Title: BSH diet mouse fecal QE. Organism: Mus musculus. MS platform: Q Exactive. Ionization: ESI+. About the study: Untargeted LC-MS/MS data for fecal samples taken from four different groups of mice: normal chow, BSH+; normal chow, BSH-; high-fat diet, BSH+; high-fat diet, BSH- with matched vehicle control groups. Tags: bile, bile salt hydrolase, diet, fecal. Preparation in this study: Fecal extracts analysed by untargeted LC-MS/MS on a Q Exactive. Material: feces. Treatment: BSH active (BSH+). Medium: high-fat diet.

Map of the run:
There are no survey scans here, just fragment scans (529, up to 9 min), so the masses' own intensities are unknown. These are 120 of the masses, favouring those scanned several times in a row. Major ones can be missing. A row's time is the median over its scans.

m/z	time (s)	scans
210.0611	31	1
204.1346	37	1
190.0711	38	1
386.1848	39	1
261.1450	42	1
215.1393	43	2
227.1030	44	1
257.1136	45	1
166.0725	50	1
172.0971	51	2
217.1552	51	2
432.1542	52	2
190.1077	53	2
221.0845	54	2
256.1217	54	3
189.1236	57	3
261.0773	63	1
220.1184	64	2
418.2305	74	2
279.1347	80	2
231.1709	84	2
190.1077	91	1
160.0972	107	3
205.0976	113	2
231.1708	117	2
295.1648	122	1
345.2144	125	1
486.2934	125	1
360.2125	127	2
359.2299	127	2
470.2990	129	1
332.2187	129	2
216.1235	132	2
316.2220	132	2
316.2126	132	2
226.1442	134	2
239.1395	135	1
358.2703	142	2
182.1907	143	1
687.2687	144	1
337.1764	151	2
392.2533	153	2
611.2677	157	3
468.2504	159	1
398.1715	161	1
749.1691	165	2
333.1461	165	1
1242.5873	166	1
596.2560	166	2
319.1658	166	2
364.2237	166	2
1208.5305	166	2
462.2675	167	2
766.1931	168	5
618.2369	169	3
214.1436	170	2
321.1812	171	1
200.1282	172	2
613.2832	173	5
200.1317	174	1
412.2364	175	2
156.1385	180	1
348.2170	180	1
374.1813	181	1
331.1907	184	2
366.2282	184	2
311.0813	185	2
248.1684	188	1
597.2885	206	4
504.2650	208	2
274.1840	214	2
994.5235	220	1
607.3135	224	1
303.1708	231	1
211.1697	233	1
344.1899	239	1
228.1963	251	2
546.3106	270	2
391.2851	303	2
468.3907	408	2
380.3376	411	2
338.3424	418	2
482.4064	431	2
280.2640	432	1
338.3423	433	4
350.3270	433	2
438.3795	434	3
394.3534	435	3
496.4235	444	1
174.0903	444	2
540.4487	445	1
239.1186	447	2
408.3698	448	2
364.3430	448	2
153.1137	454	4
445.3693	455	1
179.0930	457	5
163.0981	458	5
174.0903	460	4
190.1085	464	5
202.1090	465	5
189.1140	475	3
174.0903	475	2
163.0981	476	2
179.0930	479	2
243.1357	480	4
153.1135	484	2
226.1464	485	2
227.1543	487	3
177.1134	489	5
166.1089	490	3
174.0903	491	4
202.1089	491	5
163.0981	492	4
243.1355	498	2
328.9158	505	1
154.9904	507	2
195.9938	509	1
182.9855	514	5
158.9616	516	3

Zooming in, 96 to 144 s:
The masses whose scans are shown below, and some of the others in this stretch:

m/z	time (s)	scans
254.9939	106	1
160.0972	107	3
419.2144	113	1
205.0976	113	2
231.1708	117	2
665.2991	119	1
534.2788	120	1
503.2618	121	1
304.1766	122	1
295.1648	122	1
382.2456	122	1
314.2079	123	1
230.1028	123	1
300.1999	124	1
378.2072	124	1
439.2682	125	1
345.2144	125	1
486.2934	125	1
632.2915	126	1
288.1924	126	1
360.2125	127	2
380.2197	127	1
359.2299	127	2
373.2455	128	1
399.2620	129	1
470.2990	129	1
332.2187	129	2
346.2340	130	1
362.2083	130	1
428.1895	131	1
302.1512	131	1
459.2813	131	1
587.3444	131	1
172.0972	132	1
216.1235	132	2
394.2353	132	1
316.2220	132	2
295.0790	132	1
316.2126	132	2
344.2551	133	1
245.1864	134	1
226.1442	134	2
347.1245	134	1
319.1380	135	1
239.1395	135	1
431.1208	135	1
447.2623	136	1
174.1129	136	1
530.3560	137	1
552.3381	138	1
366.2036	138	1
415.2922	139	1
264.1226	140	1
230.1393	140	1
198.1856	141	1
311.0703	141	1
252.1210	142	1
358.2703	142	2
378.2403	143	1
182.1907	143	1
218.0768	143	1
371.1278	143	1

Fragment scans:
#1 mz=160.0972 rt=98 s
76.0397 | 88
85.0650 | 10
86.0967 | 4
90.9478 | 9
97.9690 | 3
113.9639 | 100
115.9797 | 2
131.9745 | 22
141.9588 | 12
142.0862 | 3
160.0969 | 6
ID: Likely formula C7H13NO3 ([M+H]+, ion C7H14NO3+). Much of the strong signal is not assigned to this ion.

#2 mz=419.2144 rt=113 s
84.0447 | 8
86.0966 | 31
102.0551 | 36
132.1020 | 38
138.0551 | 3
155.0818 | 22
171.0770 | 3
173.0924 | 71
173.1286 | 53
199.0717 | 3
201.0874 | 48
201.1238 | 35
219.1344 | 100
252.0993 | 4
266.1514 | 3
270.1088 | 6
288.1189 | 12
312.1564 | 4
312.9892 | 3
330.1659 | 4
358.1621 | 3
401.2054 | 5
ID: Likely formula C17H30N4O8 ([M+H]+, ion C17H31N4O8+). Estimated probability 0.99. Class: Polypeptides.
Chance of each structure for C17H30N4O8 [M+H]+: CC(C)CC(NC(=O)C(CO)NC(=O)C(CCC(=O)O)NC(=O)C(C)N)C(=O)O (in silico) (13%); CCC(C)C(NC(=O)C(CO)NC(=O)C(CCC(=O)O)NC(=O)C(C)N)C(=O)O (in silico) (4%); not listed (83%)
Peak formulas, by exact mass: 84.0447 C4H6NO+; 86.0966 C5H12N+; 102.0551 C4H8NO2+; 132.1020 C6H14NO2+; 155.0818 C7H11N2O2+; 173.0924 C7H13N2O3+; 173.1286 C8H17N2O2+; 201.0874 C8H13N2O4+; 201.1238 C9H17N2O3+; 219.1344 C9H19N2O4+; 270.1088 C11H16N3O5+; 288.1189 C11H18N3O6+; 312.1564 C14H22N3O5+; 330.1659 C14H24N3O6+ (C3H7NO2 lost)

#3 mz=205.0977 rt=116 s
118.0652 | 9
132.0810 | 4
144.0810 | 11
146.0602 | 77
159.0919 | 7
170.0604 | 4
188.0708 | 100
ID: [M+H]+, C11H12N2O2, NC(Cc1c[nH]c2ccccc12)C(=O)O, Tryptophan [level 2] The isomer O=C(O)CNCc1c[nH]c2ccccc12 fits about as well. (Organoheterocyclic compounds > Indoles and derivatives).
Peak formulas, by exact mass: 118.0652 C8H8N+ (C3H5NO2 lost); 132.0810 C9H10N+ (C2H3NO2 lost); 144.0810 C10H10N+ (CH3NO2 lost); 146.0602 C9H8NO+ (C2H5NO lost); 159.0919 C10H11N2+ (CH2O2 lost); 170.0604 C11H8NO+ (H2O + NH3 lost); 188.0708 C11H10NO2+ (NH3 lost)

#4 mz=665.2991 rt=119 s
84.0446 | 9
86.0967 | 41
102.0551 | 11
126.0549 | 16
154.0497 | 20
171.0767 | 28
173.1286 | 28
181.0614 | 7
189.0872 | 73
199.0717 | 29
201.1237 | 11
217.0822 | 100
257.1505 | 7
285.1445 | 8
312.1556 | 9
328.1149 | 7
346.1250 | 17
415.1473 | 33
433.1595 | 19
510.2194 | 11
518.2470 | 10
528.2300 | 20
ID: Likely formula C26H44N6O14 ([M+H]+, ion C26H45N6O14+). Estimated probability 0.96. Class: Polypeptides.
Peak formulas, by exact mass: 84.0446 C4H6NO+; 86.0967 C5H12N+; 102.0551 C4H8NO2+; 126.0549 C6H8NO2+; 154.0497 C7H8NO3+; 171.0767 C7H11N2O3+; 173.1286 C8H17N2O2+; 181.0614 C8H9N2O3+; 189.0872 C7H13N2O4+; 199.0717 C8H11N2O4+; 201.1237 C9H17N2O3+; 217.0822 C8H13N2O5+; 285.1445 C13H21N2O5+; 312.1556 C14H22N3O5+; 328.1149 C13H18N3O7+; 346.1250 C13H20N3O8+; 415.1473 C16H23N4O9+; 433.1595 C18H27NO11+•; 510.2194 C21H36NO13+

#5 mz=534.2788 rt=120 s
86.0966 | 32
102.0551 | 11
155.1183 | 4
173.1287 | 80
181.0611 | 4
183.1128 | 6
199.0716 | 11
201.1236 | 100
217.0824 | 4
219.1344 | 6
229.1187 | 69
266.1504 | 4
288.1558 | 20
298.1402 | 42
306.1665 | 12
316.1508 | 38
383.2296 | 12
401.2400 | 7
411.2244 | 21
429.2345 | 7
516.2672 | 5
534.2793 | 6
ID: Likely formula C22H39N5O10 ([M+H]+, ion C22H40N5O10+). Estimated probability 0.95.
Chance of each structure for C22H39N5O10 [M+H]+: CC(C)CC(NC(=O)C(CO)NC(=O)C(CCC(=O)O)NC(=O)C(N)C(C)C)C(=O)NC(CO)C(=O)O (in silico) (6%); CCC(C)C(NC(=O)C(CO)NC(=O)C(CCC(=O)O)NC(=O)C(N)C(C)C)C(=O)NC(CO)C(=O)O (in silico) (4%); not listed (90%)
Peak formulas, by exact mass: 86.0966 C5H12N+; 102.0551 C4H8NO2+; 155.1183 C8H15N2O+; 173.1287 C8H17N2O2+; 181.0611 C8H9N2O3+; 183.1128 C9H15N2O2+; 199.0716 C8H11N2O4+; 201.1236 C9H17N2O3+; 217.0824 C8H13N2O5+; 219.1344 C9H19N2O4+; 229.1187 C10H17N2O4+; 266.1504 C13H20N3O3+; 288.1558 C12H22N3O5+; 298.1402 C13H20N3O5+; 306.1665 C12H24N3O6+; 316.1508 C13H22N3O6+; 429.2345 C19H33N4O7+; 516.2672 C22H38N5O9+ (H2O lost); 534.2793 C22H40N5O10+ precursor

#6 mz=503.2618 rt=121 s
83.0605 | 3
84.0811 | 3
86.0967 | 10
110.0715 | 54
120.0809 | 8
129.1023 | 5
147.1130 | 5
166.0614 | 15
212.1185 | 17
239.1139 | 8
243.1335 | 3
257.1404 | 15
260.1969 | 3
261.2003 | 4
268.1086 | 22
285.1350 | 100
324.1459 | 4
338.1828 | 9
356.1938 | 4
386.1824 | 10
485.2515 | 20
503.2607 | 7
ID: Likely formula C24H34N6O6 ([M+H]+, ion C24H35N6O6+). Estimated probability 0.99. Class: Polypeptides.
Chance of each structure for C24H34N6O6 [M+H]+: CC(C)C(NC(=O)C(NC(=O)C(Cc1cnc[nH]1)NC(=O)C(N)Cc1ccccc1)C(C)O)C(=O)O (in silico) (23%); not listed (77%)
Peak formulas, by exact mass: 86.0967 C5H12N+; 110.0715 C5H8N3+; 120.0809 C8H10N+; 129.1023 C6H13N2O+; 147.1130 C6H15N2O2+; 166.0614 C7H8N3O2+; 212.1185 C13H14N3+; 239.1139 C10H15N4O3+; 257.1404 C14H17N4O+; 268.1086 C15H14N3O2+; 285.1350 C15H17N4O2+; 338.1828 C15H24N5O4+; 386.1824 C19H24N5O4+; 485.2515 C24H33N6O5+ (H2O lost); 503.2607 C24H35N6O6+ precursor

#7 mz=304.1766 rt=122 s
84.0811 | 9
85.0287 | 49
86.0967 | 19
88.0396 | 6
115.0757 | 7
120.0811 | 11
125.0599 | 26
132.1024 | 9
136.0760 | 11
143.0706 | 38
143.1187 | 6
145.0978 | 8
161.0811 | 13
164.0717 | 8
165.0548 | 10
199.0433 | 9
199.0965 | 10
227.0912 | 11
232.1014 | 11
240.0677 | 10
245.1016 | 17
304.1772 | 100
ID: [M+H]+ of CAR 7:1;O2, C14H25NO6 (rule-based lipid annotation).
Peak formulas, by exact mass: 84.0811 C5H10N+; 85.0287 C4H5O2+; 86.0967 C5H12N+; 88.0396 C3H6NO2+; 115.0757 C6H11O2+; 120.0811 C8H10N+; 125.0599 C7H9O2+; 132.1024 C6H14NO2+; 136.0760 C8H10NO+; 143.0706 C7H11O3+; 161.0811 C7H13O4+; 164.0717 C9H10NO2+; 165.0548 C9H9O3+; 199.0965 C10H15O4+; 227.0912 C11H15O5+; 245.1016 C11H17O6+ (C3H9N lost); 304.1772 C14H26NO6+ precursor

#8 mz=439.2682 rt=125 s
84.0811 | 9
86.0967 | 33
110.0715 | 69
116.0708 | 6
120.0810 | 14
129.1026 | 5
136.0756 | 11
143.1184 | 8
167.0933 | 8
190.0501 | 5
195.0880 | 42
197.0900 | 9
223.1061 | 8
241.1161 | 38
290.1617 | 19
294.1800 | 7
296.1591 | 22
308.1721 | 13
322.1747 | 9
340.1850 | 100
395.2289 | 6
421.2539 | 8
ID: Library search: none. No formula scored well. Low-mass fragments fit 167.0933 C7H11N4O+, 143.1184 C7H15N2O+, 136.0756 C8H10NO+, 129.1026 C6H13N2O+, 120.0810 C8H10N+, 116.0708 C5H10NO2+, 110.0715 C5H8N3+, 86.0967 C5H12N+, 84.0811 C5H10N+. Commonly read as 110.0715 (histidine immonium), 86.0967 (leucine or isoleucine immonium), though other structures fit.

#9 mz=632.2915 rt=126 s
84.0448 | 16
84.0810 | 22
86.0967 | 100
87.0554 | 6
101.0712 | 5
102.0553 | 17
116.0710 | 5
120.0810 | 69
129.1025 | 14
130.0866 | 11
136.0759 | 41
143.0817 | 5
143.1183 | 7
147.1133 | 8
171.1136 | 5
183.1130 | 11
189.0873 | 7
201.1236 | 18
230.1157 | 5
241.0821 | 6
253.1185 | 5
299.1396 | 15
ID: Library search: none. No formula scored well. Low-mass fragments fit 171.1136 C8H15N2O2+, 147.1133 C6H15N2O2+, 143.1183 C7H15N2O+, 143.0817 C6H11N2O2+, 136.0759 C8H10NO+, 130.0866 C6H12NO2+, 129.1025 C6H13N2O+, 120.0810 C8H10N+, 116.0710 C5H10NO2+, 102.0553 C4H8NO2+, 101.0712 C4H9N2O+, 87.0554 C3H7N2O+, 86.0967 C5H12N+, 84.0810 C5H10N+, 84.0448 C4H6NO+. Commonly read as 136.0759 (tyrosine immonium), 120.0810 (phenylalanine immonium), 86.0967 (leucine or isoleucine immonium), though other structures fit.

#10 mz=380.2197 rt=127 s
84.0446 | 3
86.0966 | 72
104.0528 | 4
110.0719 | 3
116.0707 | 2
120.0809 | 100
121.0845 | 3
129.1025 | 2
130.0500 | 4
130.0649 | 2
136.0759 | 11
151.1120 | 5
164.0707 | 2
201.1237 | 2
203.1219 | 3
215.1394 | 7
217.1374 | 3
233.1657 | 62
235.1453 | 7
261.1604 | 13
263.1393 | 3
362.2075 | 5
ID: Likely formula C19H29N3O5 ([M+H]+, ion C19H30N3O5+). Estimated probability 0.98. Class: Polypeptides.
Chance of each structure for C19H29N3O5 [M+H]+: Ile-Phe-Thr, CCC(C)C(N)C(=O)NC(Cc1ccccc1)C(=O)NC(C(=O)O)C(C)O (22%); Leu-Phe-Thr, CC(C)CC(N)C(=O)NC(Cc1ccccc1)C(=O)NC(C(=O)O)C(C)O (19%); not listed (59%)
Peak formulas, by exact mass: 86.0966 C5H12N+; 120.0809 C8H10N+; 136.0759 C8H10NO+; 151.1120 C10H15O+; 215.1394 C10H19N2O3+; 233.1657 C14H21N2O+; 235.1453 C13H19N2O2+; 261.1604 C15H21N2O2+; 362.2075 C19H28N3O4+ (H2O lost)

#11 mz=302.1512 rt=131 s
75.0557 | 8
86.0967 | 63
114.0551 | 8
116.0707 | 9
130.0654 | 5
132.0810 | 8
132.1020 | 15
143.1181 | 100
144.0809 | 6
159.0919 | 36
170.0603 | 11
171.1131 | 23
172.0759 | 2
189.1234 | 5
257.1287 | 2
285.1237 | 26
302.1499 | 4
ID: Likely trp-pro, NC(Cc1c[nH]c2ccccc12)C(=O)N1CCCC1C(=O)O or a close isomer (C16H19N3O3, [M+H]+). Estimated probability 0.78. Class: Carboxylic acids and derivatives.
Peak formulas, by exact mass: 75.0557 C2H7N2O+; 86.0967 C5H12N+; 114.0551 C5H8NO2+; 116.0707 C5H10NO2+; 130.0654 C9H8N+; 132.0810 C9H10N+; 132.1020 C6H14NO2+; 143.1181 C7H15N2O+; 144.0809 C10H10N+; 159.0919 C10H11N2+; 170.0603 C11H8NO+; 171.1131 C8H15N2O2+; 285.1237 C16H17N2O3+ (NH3 lost); 302.1499 C16H20N3O3+ precursor

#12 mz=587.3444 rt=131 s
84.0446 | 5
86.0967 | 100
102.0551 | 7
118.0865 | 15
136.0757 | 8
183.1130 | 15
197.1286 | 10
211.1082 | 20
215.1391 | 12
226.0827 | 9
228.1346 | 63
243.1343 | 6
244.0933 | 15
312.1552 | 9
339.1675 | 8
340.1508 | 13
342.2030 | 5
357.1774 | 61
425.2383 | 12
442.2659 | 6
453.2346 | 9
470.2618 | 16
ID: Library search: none. No formula scored well. Low-mass fragments fit 136.0757 C8H10NO+, 118.0865 C5H12NO2+, 102.0551 C4H8NO2+, 86.0967 C5H12N+, 84.0446 C4H6NO+. Commonly read as 86.0967 (leucine or isoleucine immonium), though other structures fit.

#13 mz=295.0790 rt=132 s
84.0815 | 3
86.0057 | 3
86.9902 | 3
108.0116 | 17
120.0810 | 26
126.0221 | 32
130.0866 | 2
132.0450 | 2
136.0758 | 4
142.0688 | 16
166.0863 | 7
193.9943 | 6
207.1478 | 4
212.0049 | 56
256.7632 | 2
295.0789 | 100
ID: Likely formula C10H18N2O4S2 ([M+H]+, ion C10H19N2O4S2+). Estimated probability 0.77. Class: Carboxylic acids and derivatives.
Chance of each structure for C10H18N2O4S2 [M+H]+: CCC(C)C1=NC(C(=O)NCCS(=O)(=O)O)CS1 (48%); not listed (52%)
Peak formulas, by exact mass: 84.0815 C5H10N+; 86.0057 C3H4NS+; 86.9902 C3H3OS+; 108.0116 C2H6NO2S+; 120.0810 C8H10N+; 126.0221 C2H8NO3S+; 130.0866 C6H12NO2+; 136.0758 C8H10NO+; 142.0688 C7H12NS+; 166.0863 C9H12NO2+; 193.9943 C5H8NO3S2+; 212.0049 C5H10NO4S2+ (C5H9N lost); 295.0789 C10H19N2O4S2+ precursor

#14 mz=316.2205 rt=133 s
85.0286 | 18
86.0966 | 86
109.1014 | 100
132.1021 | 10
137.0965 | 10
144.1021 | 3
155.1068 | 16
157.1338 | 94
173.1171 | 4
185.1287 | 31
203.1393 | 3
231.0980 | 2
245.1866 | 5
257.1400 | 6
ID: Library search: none. No formula scored well. Low-mass fragments fit 132.1021 C6H14NO2+, 109.1014 C8H13+, 86.0966 C5H12N+, 85.0286 C4H5O2+. Commonly read as 86.0966 (leucine or isoleucine immonium), though other structures fit.

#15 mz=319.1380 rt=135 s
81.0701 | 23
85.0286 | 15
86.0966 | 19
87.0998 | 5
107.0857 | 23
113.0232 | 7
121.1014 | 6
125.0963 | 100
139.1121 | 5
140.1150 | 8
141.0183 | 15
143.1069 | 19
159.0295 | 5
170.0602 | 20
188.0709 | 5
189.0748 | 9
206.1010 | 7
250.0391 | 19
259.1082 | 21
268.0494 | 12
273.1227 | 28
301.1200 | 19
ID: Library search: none. No formula scored well. Low-mass fragments fit 143.1069 C8H15O2+, 141.0183 C6H5O4+, 125.0963 C8H13O+, 121.1014 C9H13+, 113.0232 C5H5O3+, 107.0857 C8H11+, 86.0966 C5H12N+, 85.0286 C4H5O2+, 81.0701 C6H9+. Commonly read as 86.0966 (leucine or isoleucine immonium), though other structures fit.

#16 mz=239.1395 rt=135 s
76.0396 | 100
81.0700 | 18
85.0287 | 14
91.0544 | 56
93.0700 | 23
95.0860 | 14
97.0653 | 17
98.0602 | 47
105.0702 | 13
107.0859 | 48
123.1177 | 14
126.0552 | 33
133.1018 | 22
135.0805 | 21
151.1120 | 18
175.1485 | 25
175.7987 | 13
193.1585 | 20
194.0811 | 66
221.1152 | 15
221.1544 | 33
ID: Likely formula C12H18N2O3 ([M+H]+, ion C12H19N2O3+). Estimated probability 0.85. Class: Carboxylic acids and derivatives. This scan alone may not settle the call.
Chance of each structure for C12H18N2O3 [M+H]+: CC(=O)NC(CCCCn1cccc1)C(=O)O (in silico) (16%); not listed (84%)
Peak formulas, by exact mass: 76.0396 C2H6NO2+; 81.0700 C6H9+; 85.0287 C4H5O2+; 91.0544 C7H7+; 93.0700 C7H9+; 95.0860 C7H11+; 97.0653 C6H9O+; 98.0602 C5H8NO+; 105.0702 C8H9+; 107.0859 C8H11+; 123.1177 C9H15+; 126.0552 C6H8NO2+; 133.1018 C10H13+; 135.0805 C9H11O+; 151.1120 C10H15O+ (C2H4N2O2 lost); 194.0811 C10H12NO3+ (C2H7N lost)

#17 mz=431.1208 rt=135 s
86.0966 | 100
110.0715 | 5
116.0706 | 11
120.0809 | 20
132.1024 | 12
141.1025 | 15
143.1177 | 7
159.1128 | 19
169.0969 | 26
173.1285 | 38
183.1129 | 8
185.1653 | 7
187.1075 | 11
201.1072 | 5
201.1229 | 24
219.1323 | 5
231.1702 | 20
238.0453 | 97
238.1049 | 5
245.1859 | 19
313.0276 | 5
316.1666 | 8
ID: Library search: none. Tentative formulas, best first: C20H23N4O3S2+, score 0.13. Low-mass fragments fit 173.1285 C8H17N2O2+, 159.1128 C7H15N2O2+, 143.1177 C7H15N2O+, 141.1025 C7H13N2O+, 132.1024 C6H14NO2+, 120.0809 C8H10N+, 116.0706 C5H10NO2+, 110.0715 C5H8N3+, 86.0966 C5H12N+. Commonly read as 120.0809 (phenylalanine immonium), 86.0966 (leucine or isoleucine immonium), though other structures fit.

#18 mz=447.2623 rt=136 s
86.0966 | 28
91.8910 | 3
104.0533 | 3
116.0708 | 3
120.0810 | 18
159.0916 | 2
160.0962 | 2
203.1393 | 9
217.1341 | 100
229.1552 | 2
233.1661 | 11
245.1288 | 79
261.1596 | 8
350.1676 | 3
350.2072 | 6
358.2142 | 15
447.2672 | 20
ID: Likely formula C23H34N4O5 ([M+H]+, ion C23H35N4O5+). Estimated probability 0.93. Class: Polypeptides.
Chance of each structure for C23H34N4O5 [M+H]+: CC(C)CC(NC(=O)C(Cc1ccccc1)NC(=O)C1CCCN1)C(=O)NC(C)C(=O)O (in silico) (9%); CCC(C)C(NC(=O)C(Cc1ccccc1)NC(=O)C1CCCN1)C(=O)NC(C)C(=O)O (in silico) (5%); not listed (86%)
Peak formulas, by exact mass: 86.0966 C5H12N+; 120.0810 C8H10N+; 203.1393 C9H19N2O3+; 217.1341 C13H17N2O+; 233.1661 C14H21N2O+; 245.1288 C14H17N2O2+; 261.1596 C15H21N2O2+; 350.2072 C18H28N3O4+ (C5H7NO lost)

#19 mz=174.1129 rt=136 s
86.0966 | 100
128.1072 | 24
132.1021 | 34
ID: Tentatively N-acetyl-l-leucine, CC(=O)NC(CC(C)C)C(=O)O or a related isomer (C8H15NO3, [M+H]+). Estimated probability 0.63. Class: Carboxylic acids and derivatives.
Peak formulas, by exact mass: 86.0966 C5H12N+ (C3H4O3 lost); 128.1072 C7H14NO+ (CH2O2 lost); 132.1021 C6H14NO2+ (C2H2O lost)

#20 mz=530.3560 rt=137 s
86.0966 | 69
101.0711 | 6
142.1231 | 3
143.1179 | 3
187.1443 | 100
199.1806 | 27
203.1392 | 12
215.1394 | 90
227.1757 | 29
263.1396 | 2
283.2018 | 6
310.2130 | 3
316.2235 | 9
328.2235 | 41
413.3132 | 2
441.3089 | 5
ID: Likely formula C25H47N5O7 ([M+H]+, ion C25H48N5O7+). Estimated probability 0.98. Class: Carboxylic acids and derivatives.
Peak formulas, by exact mass: 86.0966 C5H12N+; 101.0711 C4H9N2O+; 187.1443 C9H19N2O2+; 199.1806 C11H23N2O+; 203.1392 C9H19N2O3+; 215.1394 C10H19N2O3+; 227.1757 C12H23N2O2+; 283.2018 C15H27N2O3+; 316.2235 C15H30N3O4+; 328.2235 C16H30N3O4+; 441.3089 C22H41N4O5+ (C3H7NO2 lost)

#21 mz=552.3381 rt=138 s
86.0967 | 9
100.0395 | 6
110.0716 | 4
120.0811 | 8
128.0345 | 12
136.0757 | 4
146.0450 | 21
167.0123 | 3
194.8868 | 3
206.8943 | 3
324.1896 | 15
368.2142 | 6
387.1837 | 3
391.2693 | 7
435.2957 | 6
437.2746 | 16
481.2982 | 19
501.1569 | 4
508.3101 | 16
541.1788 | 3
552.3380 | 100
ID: Comes out with scan 20, and together they fit one molecule, C25H47N5O7, as [M+H]+ there and [M+Na]+ here. That would make the ion C25H47N5NaO7+.
Peak formulas, by exact mass: 86.0967 C5H12N+; 100.0395 C4H6NO2+; 110.0716 C5H8N3+; 120.0811 C8H10N+; 128.0345 C5H6NO3+; 136.0757 C8H10NO+; 146.0450 C5H8NO4+; 324.1896 C14H27N3NaO4+; 368.2142 C13H30N5O7+; 437.2746 C20H38N4NaO5+; 508.3101 C23H43N5NaO6+ (C2H4O lost); 552.3380 C25H47N5NaO7+ precursor

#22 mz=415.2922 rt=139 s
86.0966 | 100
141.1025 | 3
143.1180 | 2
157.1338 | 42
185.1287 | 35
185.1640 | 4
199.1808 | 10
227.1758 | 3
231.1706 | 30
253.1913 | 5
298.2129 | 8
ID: Likely formula C20H38N4O5 ([M+H]+, ion C20H39N4O5+). Estimated probability 1.00. Class: Polypeptides.
Peak formulas, by exact mass: 86.0966 C5H12N+; 157.1338 C8H17N2O+; 185.1287 C9H17N2O2+; 199.1808 C11H23N2O+; 231.1706 C11H23N2O3+; 253.1913 C14H25N2O2+; 298.2129 C15H28N3O3+

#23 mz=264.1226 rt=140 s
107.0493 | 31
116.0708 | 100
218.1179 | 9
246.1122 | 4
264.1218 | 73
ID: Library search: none. Tentative formulas, best first: C14H18NO4+, score 0.86. Top candidate: [M+H]+ of C14H17NO4. If C14H18NO4+: assigned ions: 246.1122 C14H16NO3+, 218.1179 C13H16NO2+, 116.0708 C5H10NO2+, 107.0493 C7H7O+.

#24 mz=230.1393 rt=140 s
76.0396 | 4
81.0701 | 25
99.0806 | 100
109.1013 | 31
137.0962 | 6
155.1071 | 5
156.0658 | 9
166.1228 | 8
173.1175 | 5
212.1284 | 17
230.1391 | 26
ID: Composition C11H20NO4+; not identified further. Estimated probability 1.00. Class: Carboxylic acids and derivatives.
Peak formulas, by exact mass: 76.0396 C2H6NO2+; 81.0701 C6H9+; 99.0806 C6H11O+; 109.1013 C8H13+; 137.0962 C9H13O+ (C2H7NO3 lost); 155.1071 C9H15O2+ (C2H5NO2 lost); 156.0658 C7H10NO3+ (C4H10O lost); 166.1228 C10H16NO+ (CH2O2 + H2O lost); 173.1175 C9H17O3+ (C2H3NO lost); 212.1284 C11H18NO3+ (H2O lost); 230.1391 C11H20NO4+ precursor

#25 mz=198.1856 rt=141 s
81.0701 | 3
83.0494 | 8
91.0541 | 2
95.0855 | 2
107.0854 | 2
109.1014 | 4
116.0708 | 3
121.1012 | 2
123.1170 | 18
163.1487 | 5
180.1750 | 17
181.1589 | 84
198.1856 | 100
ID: Composition C12H24NO+; not identified further. Estimated probability 0.98.
Peak formulas, by exact mass: 83.0494 C5H7O+; 109.1014 C8H13+ (C4H11NO lost); 123.1170 C9H15+ (C3H9NO lost); 163.1487 C12H19+ (H2O + NH3 lost); 180.1750 C12H22N+ (H2O lost); 181.1589 C12H21O+ (NH3 lost); 198.1856 C12H24NO+ precursor

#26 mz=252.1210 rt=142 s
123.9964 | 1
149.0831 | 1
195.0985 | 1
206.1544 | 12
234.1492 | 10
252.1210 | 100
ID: Composition C11H19NNaO4+; not identified further. Another ion of the same compound would help confirm this.

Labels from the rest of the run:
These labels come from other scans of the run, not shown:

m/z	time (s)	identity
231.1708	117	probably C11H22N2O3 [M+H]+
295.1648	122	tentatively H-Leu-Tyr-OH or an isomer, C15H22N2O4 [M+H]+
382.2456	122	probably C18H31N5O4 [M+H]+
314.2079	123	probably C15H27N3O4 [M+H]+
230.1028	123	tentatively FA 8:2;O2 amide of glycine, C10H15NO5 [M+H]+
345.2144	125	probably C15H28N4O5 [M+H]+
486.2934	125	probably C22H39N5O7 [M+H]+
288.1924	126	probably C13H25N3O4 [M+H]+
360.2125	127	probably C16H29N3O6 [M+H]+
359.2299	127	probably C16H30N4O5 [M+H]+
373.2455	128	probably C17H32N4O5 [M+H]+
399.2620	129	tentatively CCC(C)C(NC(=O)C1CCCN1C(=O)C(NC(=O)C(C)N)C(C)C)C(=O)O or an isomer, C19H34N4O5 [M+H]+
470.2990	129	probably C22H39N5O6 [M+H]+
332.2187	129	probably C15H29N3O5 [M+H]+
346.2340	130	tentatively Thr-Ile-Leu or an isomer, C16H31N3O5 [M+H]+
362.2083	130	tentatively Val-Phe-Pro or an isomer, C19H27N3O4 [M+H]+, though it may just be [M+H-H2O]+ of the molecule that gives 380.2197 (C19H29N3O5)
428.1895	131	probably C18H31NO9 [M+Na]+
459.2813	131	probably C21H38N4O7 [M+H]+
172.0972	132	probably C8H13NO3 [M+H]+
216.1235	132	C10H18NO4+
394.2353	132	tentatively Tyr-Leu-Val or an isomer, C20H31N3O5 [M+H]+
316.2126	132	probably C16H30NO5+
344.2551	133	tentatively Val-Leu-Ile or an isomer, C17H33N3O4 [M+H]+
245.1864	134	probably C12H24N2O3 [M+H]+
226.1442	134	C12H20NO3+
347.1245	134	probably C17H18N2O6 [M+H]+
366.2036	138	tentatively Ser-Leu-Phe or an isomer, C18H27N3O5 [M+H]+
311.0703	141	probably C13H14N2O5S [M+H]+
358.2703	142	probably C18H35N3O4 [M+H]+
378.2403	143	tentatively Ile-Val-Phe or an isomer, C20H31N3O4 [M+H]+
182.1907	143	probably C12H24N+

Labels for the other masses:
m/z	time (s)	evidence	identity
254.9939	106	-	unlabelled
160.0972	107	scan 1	probably C7H13NO3 [M+H]+ (the spectrum may be mixed)
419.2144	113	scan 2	probably C17H30N4O8 [M+H]+
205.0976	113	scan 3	putatively Tryptophan or an isomer, C11H12N2O2 [M+H]+
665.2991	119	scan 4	probably C26H44N6O14 [M+H]+
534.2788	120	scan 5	probably C22H39N5O10 [M+H]+
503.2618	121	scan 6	probably C24H34N6O6 [M+H]+
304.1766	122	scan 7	CAR 7:1;O2, C14H25NO6 [M+H]+
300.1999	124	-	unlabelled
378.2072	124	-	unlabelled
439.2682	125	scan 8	unlabelled
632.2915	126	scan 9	unlabelled
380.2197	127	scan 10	probably C19H29N3O5 [M+H]+
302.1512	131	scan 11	likely trp-pro or an isomer, C16H19N3O3 [M+H]+
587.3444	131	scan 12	unlabelled
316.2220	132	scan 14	unlabelled
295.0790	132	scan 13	probably C10H18N2O4S2 [M+H]+
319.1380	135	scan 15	unlabelled
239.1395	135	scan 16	probably C12H18N2O3 [M+H]+
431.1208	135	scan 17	unlabelled
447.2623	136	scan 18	probably C23H34N4O5 [M+H]+
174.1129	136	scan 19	tentatively N-acetyl-l-leucine or an isomer, C8H15NO3 [M+H]+
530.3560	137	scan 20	probably C25H47N5O7 [M+H]+
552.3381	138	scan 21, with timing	probably [M+Na]+ of the molecule that gives 530.3560 (C25H47N5O7)
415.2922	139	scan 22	probably C20H38N4O5 [M+H]+
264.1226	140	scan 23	unlabelled
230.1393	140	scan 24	C11H20NO4+
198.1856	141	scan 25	C12H24NO+
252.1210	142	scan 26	probably C11H19NNaO4+
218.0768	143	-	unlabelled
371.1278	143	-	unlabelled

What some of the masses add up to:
- At 137 s, 2 masses probably come from one molecule, C25H47N5O7: 530.3560 [M+H]+ and 552.3381 [M+Na]+.